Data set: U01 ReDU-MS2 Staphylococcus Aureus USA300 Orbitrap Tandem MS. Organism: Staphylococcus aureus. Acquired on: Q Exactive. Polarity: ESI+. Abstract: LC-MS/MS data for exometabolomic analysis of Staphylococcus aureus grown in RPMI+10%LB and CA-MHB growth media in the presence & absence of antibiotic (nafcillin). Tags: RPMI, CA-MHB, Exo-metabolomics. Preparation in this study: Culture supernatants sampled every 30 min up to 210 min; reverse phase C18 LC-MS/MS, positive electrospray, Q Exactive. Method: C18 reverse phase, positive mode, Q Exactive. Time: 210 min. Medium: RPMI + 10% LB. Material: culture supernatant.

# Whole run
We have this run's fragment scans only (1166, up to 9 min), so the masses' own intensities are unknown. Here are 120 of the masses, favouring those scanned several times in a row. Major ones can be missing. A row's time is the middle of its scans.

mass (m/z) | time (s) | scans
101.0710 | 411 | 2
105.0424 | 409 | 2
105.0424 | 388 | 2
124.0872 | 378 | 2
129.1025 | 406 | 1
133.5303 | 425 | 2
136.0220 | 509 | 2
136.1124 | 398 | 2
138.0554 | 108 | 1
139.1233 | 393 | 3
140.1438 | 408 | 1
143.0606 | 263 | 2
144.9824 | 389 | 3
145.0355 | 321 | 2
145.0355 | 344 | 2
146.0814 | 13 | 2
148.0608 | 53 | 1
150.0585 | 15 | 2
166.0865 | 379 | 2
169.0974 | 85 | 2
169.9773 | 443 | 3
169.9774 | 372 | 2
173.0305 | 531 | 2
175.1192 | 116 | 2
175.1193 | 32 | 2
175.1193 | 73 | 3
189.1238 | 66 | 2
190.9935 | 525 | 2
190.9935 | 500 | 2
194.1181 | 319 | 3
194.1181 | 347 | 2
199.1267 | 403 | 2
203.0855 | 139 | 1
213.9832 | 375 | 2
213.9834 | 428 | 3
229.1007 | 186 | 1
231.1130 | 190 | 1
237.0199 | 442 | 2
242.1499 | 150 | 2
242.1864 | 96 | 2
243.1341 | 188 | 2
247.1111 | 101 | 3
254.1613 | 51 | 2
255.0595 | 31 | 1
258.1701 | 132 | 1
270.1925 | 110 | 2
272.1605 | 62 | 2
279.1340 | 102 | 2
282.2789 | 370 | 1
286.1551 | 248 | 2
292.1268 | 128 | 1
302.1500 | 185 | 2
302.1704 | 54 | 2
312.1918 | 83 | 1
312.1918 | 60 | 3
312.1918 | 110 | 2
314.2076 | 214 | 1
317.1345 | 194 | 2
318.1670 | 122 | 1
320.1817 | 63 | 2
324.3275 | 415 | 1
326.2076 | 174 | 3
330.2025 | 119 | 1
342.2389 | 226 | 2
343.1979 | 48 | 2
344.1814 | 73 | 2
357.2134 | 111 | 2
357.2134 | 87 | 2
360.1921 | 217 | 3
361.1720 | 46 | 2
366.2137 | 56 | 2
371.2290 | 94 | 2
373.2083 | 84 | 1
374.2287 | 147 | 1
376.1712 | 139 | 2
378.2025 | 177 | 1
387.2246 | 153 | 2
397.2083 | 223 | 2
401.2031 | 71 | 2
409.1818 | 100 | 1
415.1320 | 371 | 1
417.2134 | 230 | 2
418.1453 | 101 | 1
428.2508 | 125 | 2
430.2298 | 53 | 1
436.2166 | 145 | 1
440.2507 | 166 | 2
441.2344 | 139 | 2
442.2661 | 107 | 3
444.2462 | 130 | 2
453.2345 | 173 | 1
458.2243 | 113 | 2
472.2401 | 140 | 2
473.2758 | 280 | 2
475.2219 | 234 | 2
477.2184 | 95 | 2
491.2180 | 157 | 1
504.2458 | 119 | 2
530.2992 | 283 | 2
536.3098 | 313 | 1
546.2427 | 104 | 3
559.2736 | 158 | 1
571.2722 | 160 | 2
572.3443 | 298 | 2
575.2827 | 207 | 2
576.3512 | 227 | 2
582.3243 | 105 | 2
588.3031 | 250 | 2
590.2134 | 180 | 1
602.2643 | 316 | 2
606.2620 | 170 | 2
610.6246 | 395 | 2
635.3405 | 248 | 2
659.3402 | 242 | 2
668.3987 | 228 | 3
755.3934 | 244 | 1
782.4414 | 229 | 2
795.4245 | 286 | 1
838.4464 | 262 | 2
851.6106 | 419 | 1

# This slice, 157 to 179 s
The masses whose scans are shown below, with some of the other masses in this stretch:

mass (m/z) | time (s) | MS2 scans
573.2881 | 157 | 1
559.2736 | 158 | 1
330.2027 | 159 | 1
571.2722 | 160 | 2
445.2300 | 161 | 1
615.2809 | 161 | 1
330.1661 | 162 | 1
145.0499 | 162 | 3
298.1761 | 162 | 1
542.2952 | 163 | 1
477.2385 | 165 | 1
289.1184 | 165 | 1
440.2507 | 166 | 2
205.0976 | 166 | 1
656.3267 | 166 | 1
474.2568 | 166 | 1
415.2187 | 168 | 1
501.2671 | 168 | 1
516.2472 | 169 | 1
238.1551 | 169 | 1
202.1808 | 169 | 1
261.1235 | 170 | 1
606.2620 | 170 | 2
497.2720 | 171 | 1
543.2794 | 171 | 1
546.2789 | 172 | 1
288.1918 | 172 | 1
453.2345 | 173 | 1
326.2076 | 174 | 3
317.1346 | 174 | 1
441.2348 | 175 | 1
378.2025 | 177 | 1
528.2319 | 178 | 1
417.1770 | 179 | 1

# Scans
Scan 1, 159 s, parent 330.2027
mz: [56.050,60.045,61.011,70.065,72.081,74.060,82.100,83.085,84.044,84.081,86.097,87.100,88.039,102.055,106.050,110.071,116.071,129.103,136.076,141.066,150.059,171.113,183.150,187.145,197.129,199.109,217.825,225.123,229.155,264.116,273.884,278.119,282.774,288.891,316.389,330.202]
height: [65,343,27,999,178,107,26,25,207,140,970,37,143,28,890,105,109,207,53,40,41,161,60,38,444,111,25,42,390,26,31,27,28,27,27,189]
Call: Likely formula C15H27N3O5 ([M+H]+, ion C15H28N3O5+).
Peaks: m/z 56.050 C3H6N+; m/z 60.045 C2H6NO+; m/z 70.065 C4H8N+; m/z 72.081 C4H10N+; m/z 74.060 C3H8NO+; m/z 84.044 C4H6NO+; m/z 84.081 C5H10N+; m/z 86.097 C5H12N+; m/z 88.039 C3H6NO2+; m/z 106.050 C3H8NO3+; m/z 110.071 C5H8N3+; m/z 116.071 C5H10NO2+; m/z 129.103 C6H13N2O+; m/z 136.076 C8H10NO+; m/z 171.113 C8H15N2O2+; m/z 183.150 C10H19N2O+; m/z 197.129 C10H17N2O2+; m/z 199.109 C9H15N2O3+; m/z 225.123 C11H17N2O3+; m/z 229.155 C11H21N2O3+; m/z 330.202 C15H28N3O5+ precursor
Candidates for C15H27N3O5 [M+H]+, with the chance of each: 0.27 Thr-Pro-Ile, CCC(C)C(NC(=O)C1CCCN1C(=O)C(N)C(C)O)C(=O)O; 0.09 Ile-Pro-Thr, CCC(C)C(N)C(=O)N1CCCC1C(=O)NC(C(=O)O)C(C)O; 0.06 Thr-Pro-Leu, CC(C)CC(NC(=O)C1CCCN1C(=O)C(N)C(C)O)C(=O)O; 0.04 Leu-Pro-Thr, CC(C)CC(N)C(=O)N1CCCC1C(=O)NC(C(=O)O)C(C)O; 0.54 something else

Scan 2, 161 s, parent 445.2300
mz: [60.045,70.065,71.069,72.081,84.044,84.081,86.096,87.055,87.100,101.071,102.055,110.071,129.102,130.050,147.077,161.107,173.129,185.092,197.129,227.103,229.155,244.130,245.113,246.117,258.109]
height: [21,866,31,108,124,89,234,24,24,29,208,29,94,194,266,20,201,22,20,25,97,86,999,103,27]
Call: Likely formula C19H32N4O8 ([M+H]+, ion C19H33N4O8+).
Peaks: m/z 70.065 C4H8N+; m/z 72.081 C4H10N+; m/z 84.044 C4H6NO+; m/z 84.081 C5H10N+; m/z 86.096 C5H12N+; m/z 102.055 C4H8NO2+; m/z 129.102 C6H13N2O+; m/z 130.050 C5H8NO3+; m/z 147.077 C5H11N2O3+; m/z 173.129 C8H17N2O2+; m/z 229.155 C11H21N2O3+; m/z 244.130 C10H18N3O4+; m/z 245.113 C10H17N2O5+

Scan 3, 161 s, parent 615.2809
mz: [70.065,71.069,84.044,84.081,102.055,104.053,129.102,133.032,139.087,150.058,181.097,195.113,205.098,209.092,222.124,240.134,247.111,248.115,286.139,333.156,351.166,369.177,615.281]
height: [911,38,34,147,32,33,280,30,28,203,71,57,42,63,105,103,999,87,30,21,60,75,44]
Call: Likely formula C26H42N6O9S ([M+H]+, ion C26H43N6O9S+). Likely class: Polypeptides.
Peaks: m/z 70.065 C4H8N+; m/z 84.081 C5H10N+; m/z 129.102 C6H13N2O+; m/z 150.058 C5H12NO2S+; m/z 181.097 C9H13N2O2+; m/z 195.113 C10H15N2O2+; m/z 205.098 C11H13N2O2+; m/z 209.092 C10H13N2O3+; m/z 222.124 C11H16N3O2+; m/z 240.134 C11H18N3O3+; m/z 247.111 C10H19N2O3S+; m/z 369.177 C16H25N4O6+; m/z 615.281 C26H43N6O9S+ precursor
Candidates for C26H42N6O9S [M+H]+, with the chance of each: 0.21 CSCCC(NC(=O)C1CCCN1C(=O)C(CCC(=O)O)NC(=O)C(CCCCN)NC(=O)C1CCC(=O)N1)C(=O)O (in silico); 0.79 something else

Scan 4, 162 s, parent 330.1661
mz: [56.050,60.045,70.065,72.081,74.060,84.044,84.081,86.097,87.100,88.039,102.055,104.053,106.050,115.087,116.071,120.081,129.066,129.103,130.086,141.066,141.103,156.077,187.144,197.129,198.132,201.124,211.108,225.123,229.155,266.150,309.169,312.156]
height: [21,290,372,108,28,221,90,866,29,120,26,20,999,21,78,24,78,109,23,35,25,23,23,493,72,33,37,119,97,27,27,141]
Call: Ion formula C14H24N3O6+; adduct and structure open.
Peaks: m/z 60.045 C2H6NO+; m/z 70.065 C4H8N+; m/z 72.081 C4H10N+; m/z 84.044 C4H6NO+; m/z 84.081 C5H10N+; m/z 86.097 C5H12N+; m/z 88.039 C3H6NO2+; m/z 106.050 C3H8NO3+; m/z 116.071 C5H10NO2+; m/z 129.066 C5H9N2O2+; m/z 129.103 C6H13N2O+; m/z 197.129 C10H17N2O2+; m/z 225.123 C11H17N2O3+; m/z 229.155 C11H21N2O3+; m/z 312.156 C14H22N3O5+

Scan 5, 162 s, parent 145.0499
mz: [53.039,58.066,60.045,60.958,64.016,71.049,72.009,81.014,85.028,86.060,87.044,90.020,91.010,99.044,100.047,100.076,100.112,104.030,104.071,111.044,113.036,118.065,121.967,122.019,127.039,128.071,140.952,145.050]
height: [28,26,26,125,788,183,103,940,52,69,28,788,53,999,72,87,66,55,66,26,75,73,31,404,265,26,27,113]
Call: Ion formula C6H9O4+; adduct and structure open. Much of the strong signal is not assigned to this ion.

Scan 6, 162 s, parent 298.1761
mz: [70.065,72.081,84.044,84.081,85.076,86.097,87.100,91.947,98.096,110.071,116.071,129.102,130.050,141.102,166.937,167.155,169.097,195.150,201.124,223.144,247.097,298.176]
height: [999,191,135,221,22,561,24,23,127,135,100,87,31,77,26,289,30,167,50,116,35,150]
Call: Likely formula C14H23N3O4 ([M+H]+, ion C14H24N3O4+).
Peaks: m/z 70.065 C4H8N+; m/z 72.081 C4H10N+; m/z 84.044 C4H6NO+; m/z 84.081 C5H10N+; m/z 86.097 C5H12N+; m/z 98.096 C6H12N+; m/z 110.071 C5H8N3+; m/z 116.071 C5H10NO2+; m/z 129.102 C6H13N2O+; m/z 141.102 C7H13N2O+; m/z 167.155 C10H19N2+; m/z 195.150 C11H19N2O+; m/z 201.124 C9H17N2O3+; m/z 223.144 C12H19N2O2+; m/z 298.176 C14H24N3O4+ precursor

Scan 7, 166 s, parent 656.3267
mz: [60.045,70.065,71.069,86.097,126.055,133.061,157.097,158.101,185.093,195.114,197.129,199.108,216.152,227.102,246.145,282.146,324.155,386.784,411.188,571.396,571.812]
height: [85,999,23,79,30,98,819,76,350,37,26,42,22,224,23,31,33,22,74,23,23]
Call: Tentatively CCC(C)C(NC(=O)C(CCC(=O)O)NC(=O)C1CCCN1C(=O)C1CCCN1C(=O)C(N)CO)C(=O)NC(CC(N)=O)C(=O)O or a related isomer (C28H45N7O11, [M+H]+). Likely class: Polypeptides.
Peaks: m/z 60.045 C2H6NO+; m/z 70.065 C4H8N+; m/z 86.097 C5H12N+; m/z 133.061 C4H9N2O3+; m/z 157.097 C7H13N2O2+; m/z 185.093 C8H13N2O3+; m/z 199.108 C9H15N2O3+; m/z 227.102 C10H15N2O4+
Candidates for C28H45N7O11 [M+H]+, with the chance of each: 0.18 CCC(C)C(NC(=O)C(CCC(=O)O)NC(=O)C1CCCN1C(=O)C1CCCN1C(=O)C(N)CO)C(=O)NC(CC(N)=O)C(=O)O; 0.03 CC(C)CC(NC(=O)C(CCC(=O)O)NC(=O)C1CCCN1C(=O)C1CCCN1C(=O)C(N)CO)C(=O)NC(CC(N)=O)C(=O)O (in silico); 0.79 something else

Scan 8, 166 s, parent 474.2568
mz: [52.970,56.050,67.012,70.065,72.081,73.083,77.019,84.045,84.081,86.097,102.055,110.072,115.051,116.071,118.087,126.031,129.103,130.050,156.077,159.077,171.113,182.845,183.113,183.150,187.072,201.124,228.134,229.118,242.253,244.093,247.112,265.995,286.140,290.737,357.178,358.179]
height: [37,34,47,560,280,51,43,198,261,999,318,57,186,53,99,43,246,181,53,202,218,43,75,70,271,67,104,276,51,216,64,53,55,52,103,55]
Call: Ion formula probably C20H36N5O8+. This scan alone may not settle the call.
Peaks: m/z 70.065 C4H8N+; m/z 72.081 C4H10N+; m/z 84.045 C4H6NO+; m/z 84.081 C5H10N+; m/z 86.097 C5H12N+; m/z 102.055 C4H8NO2+; m/z 110.072 C5H8N3+; m/z 115.051 C4H7N2O2+; m/z 116.071 C5H10NO2+; m/z 118.087 C5H12NO2+; m/z 129.103 C6H13N2O+; m/z 130.050 C5H8NO3+; m/z 156.077 C6H10N3O2+; m/z 159.077 C6H11N2O3+; m/z 171.113 C8H15N2O2+; m/z 183.113 C9H15N2O2+; m/z 183.150 C10H19N2O+; m/z 187.072 C7H11N2O4+; m/z 201.124 C9H17N2O3+; m/z 228.134 C10H18N3O3+; m/z 229.118 C10H17N2O4+; m/z 244.093 C9H14N3O5+; m/z 286.140 C12H20N3O5+; m/z 357.178 C15H25N4O6+

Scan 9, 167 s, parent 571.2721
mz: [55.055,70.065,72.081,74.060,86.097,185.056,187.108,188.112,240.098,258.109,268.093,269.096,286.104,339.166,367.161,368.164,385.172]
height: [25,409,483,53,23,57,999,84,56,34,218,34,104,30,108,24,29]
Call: Ion formula probably C24H39N6O10+.
Peaks: m/z 70.065 C4H8N+; m/z 72.081 C4H10N+; m/z 74.060 C3H8NO+; m/z 185.056 C7H9N2O4+; m/z 187.108 C8H15N2O3+; m/z 240.098 C10H14N3O4+; m/z 268.093 C11H14N3O5+; m/z 286.104 C11H16N3O6+

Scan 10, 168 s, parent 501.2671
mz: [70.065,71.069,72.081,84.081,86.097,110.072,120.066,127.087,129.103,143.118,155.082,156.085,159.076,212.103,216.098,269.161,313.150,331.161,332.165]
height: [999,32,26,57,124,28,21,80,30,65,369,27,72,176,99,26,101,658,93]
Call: Likely formula C21H36N6O8 ([M+H]+, ion C21H37N6O8+).
Peaks: m/z 70.065 C4H8N+; m/z 84.081 C5H10N+; m/z 86.097 C5H12N+; m/z 127.087 C6H11N2O+; m/z 143.118 C7H15N2O+; m/z 155.082 C7H11N2O2+; m/z 159.076 C6H11N2O3+; m/z 212.103 C9H14N3O3+; m/z 216.098 C8H14N3O4+; m/z 331.161 C13H23N4O6+

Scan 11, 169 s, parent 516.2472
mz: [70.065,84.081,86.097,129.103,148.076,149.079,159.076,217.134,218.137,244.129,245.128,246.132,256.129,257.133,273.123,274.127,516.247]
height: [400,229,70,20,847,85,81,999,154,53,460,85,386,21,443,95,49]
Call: Ion formula probably C25H34N5O7+.
Peaks: m/z 70.065 C4H8N+; m/z 84.081 C5H10N+; m/z 86.097 C5H12N+; m/z 148.076 C9H10NO+; m/z 159.076 C6H11N2O3+; m/z 217.134 C13H17N2O+; m/z 244.129 C10H18N3O4+; m/z 245.128 C14H17N2O2+; m/z 256.129 C11H18N3O4+; m/z 273.123 C15H17N2O3+; m/z 516.247 C25H34N5O7+ precursor

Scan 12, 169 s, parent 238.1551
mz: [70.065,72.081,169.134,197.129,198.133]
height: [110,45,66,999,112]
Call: Ion formula probably C12H20N3O2+.
Peaks: m/z 70.065 C4H8N+; m/z 72.081 C4H10N+; m/z 169.134 C9H17N2O+; m/z 197.129 C10H17N2O2+

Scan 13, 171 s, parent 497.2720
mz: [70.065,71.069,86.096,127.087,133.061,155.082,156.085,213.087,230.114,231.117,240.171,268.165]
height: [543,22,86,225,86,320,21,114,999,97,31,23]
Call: Tentatively CCC(C)C(NC(=O)C1CCCN1C(=O)CN)C(=O)N1CCCC1C(=O)NC(CC(N)=O)C(=O)O or a related isomer (C22H36N6O7, [M+H]+).
Peaks: m/z 70.065 C4H8N+; m/z 86.096 C5H12N+; m/z 127.087 C6H11N2O+; m/z 133.061 C4H9N2O3+; m/z 155.082 C7H11N2O2+; m/z 213.087 C9H13N2O4+; m/z 230.114 C9H16N3O4+
Candidates for C22H36N6O7 [M+H]+, with the chance of each: 0.20 CCC(C)C(NC(=O)C1CCCN1C(=O)CN)C(=O)N1CCCC1C(=O)NC(CC(N)=O)C(=O)O; 0.06 CC(C)CC(NC(=O)C1CCCN1C(=O)CN)C(=O)N1CCCC1C(=O)NC(CC(N)=O)C(=O)O (in silico); 0.74 something else

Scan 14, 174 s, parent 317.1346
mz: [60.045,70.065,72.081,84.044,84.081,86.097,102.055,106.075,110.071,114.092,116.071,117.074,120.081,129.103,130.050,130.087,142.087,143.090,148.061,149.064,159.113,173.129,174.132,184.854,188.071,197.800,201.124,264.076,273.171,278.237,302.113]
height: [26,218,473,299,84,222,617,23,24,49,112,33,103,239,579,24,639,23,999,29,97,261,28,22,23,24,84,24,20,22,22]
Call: Likely formula C13H20N2O7 ([M+H]+, ion C13H21N2O7+).
Peaks: m/z 70.065 C4H8N+; m/z 72.081 C4H10N+; m/z 84.044 C4H6NO+; m/z 84.081 C5H10N+; m/z 86.097 C5H12N+; m/z 102.055 C4H8NO2+; m/z 114.092 C6H12NO+; m/z 116.071 C5H10NO2+; m/z 120.081 C8H10N+; m/z 129.103 C6H13N2O+; m/z 130.050 C5H8NO3+; m/z 142.087 C7H12NO2+; m/z 148.061 C5H10NO4+; m/z 159.113 C7H15N2O2+; m/z 173.129 C8H17N2O2+; m/z 201.124 C9H17N2O3+
Candidates for C13H20N2O7 [M+H]+, with the chance of each: 0.12 CC(=O)C(=O)NC(C(=O)NC(CCC(=O)O)C(=O)O)C(C)C (in silico); 0.88 something else

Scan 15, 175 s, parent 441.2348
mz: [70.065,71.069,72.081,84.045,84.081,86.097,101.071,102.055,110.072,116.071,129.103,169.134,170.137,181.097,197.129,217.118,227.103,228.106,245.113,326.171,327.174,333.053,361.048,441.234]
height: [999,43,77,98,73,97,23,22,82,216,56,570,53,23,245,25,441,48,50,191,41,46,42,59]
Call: Likely formula C20H32N4O7 ([M+H]+, ion C20H33N4O7+).
Peaks: m/z 70.065 C4H8N+; m/z 72.081 C4H10N+; m/z 84.045 C4H6NO+; m/z 84.081 C5H10N+; m/z 86.097 C5H12N+; m/z 110.072 C5H8N3+; m/z 116.071 C5H10NO2+; m/z 129.103 C6H13N2O+; m/z 169.134 C9H17N2O+; m/z 197.129 C10H17N2O2+; m/z 227.103 C10H15N2O4+; m/z 245.113 C10H17N2O5+; m/z 326.171 C15H24N3O5+; m/z 441.234 C20H33N4O7+ precursor
Candidates for C20H32N4O7 [M+H]+, with the chance of each: 0.22 CC(C)C(NC(=O)C1CCCN1)C(=O)NC(CCC(=O)O)C(=O)N1CCCC1C(=O)O (in silico); 0.78 something else

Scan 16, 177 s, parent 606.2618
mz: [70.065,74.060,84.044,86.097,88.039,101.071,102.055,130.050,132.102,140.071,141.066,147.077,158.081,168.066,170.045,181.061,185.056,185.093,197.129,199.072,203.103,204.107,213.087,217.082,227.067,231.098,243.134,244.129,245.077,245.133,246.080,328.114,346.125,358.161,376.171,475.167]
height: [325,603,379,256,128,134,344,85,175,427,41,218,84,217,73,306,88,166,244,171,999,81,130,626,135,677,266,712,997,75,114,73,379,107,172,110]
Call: Likely formula C24H39N5O13 ([M+H]+, ion C24H40N5O13+).
Peaks: m/z 70.065 C4H8N+; m/z 74.060 C3H8NO+; m/z 84.044 C4H6NO+; m/z 86.097 C5H12N+; m/z 88.039 C3H6NO2+; m/z 101.071 C4H9N2O+; m/z 102.055 C4H8NO2+; m/z 130.050 C5H8NO3+; m/z 132.102 C6H14NO2+; m/z 140.071 C7H10NO2+; m/z 141.066 C6H9N2O2+; m/z 147.077 C5H11N2O3+; m/z 158.081 C7H12NO3+; m/z 168.066 C8H10NO3+; m/z 170.045 C7H8NO4+; m/z 181.061 C8H9N2O3+; m/z 185.056 C7H9N2O4+; m/z 185.093 C8H13N2O3+; m/z 197.129 C10H17N2O2+; m/z 199.072 C8H11N2O4+; m/z 203.103 C8H15N2O4+; m/z 213.087 C9H13N2O4+; m/z 217.082 C8H13N2O5+; m/z 227.067 C9H11N2O5+; m/z 231.098 C9H15N2O5+; m/z 243.134 C11H19N2O4+; m/z 244.129 C10H18N3O4+; m/z 245.077 C9H13N2O6+; m/z 328.114 C13H18N3O7+; m/z 346.125 C13H20N3O8+; m/z 358.161 C15H24N3O7+; m/z 376.171 C15H26N3O8+; m/z 475.167 C18H27N4O11+
Candidates for C24H39N5O13 [M+H]+, with the chance of each: 0.06 CCC(C)C(NC(=O)C(CCC(=O)O)NC(=O)C(CC(=O)O)NC(=O)C(CCC(=O)O)NC(=O)C(N)C(C)O)C(=O)O (in silico); 0.04 CC(C)CC(NC(=O)C(CCC(=O)O)NC(=O)C(CC(=O)O)NC(=O)C(CCC(=O)O)NC(=O)C(N)C(C)O)C(=O)O (in silico); 0.90 something else

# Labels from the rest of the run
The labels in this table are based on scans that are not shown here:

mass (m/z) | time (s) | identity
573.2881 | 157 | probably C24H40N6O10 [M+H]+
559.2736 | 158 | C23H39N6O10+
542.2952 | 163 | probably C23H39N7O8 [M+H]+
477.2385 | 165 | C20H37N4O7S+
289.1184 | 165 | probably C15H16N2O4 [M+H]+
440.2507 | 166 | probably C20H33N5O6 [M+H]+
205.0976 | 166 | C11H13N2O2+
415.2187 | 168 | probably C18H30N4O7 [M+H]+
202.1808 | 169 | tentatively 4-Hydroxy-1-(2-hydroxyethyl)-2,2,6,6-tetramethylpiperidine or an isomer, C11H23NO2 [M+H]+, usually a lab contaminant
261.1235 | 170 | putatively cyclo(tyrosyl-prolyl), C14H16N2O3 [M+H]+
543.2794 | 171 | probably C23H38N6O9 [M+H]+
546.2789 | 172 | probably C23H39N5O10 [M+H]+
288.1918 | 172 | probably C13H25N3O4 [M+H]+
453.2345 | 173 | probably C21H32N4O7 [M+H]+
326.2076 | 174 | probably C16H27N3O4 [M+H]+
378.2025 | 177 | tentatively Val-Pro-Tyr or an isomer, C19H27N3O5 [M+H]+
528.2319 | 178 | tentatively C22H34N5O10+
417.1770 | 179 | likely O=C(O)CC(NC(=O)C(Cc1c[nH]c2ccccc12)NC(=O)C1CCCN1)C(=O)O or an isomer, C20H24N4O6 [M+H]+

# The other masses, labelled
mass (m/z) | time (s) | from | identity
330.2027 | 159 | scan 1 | probably C15H27N3O5 [M+H]+
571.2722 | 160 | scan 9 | tentatively C24H39N6O10+
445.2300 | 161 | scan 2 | probably C19H32N4O8 [M+H]+
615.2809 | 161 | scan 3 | probably C26H42N6O9S [M+H]+
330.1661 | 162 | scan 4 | C14H24N3O6+
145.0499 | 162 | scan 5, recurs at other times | probably C6H9O4+ (the spectrum may be mixed) (perhaps background, or a peak's tail)
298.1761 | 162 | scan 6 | probably C14H23N3O4 [M+H]+
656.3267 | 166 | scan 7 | tentatively CCC(C)C(NC(=O)C(CCC(=O)O)NC(=O)C1CCCN1C(=O)C1CCCN1C(=O)C(N)CO)C(=O)NC(CC(N)=O)C(=O)O or an isomer, C28H45N7O11 [M+H]+
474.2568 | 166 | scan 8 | tentatively C20H36N5O8+
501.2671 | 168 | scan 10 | probably C21H36N6O8 [M+H]+
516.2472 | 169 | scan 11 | tentatively C25H34N5O7+
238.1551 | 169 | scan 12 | tentatively C12H20N3O2+
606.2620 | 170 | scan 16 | probably C24H39N5O13 [M+H]+
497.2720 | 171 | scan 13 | tentatively CCC(C)C(NC(=O)C1CCCN1C(=O)CN)C(=O)N1CCCC1C(=O)NC(CC(N)=O)C(=O)O or an isomer, C22H36N6O7 [M+H]+
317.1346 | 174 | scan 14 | probably C13H20N2O7 [M+H]+
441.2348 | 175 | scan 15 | probably C20H32N4O7 [M+H]+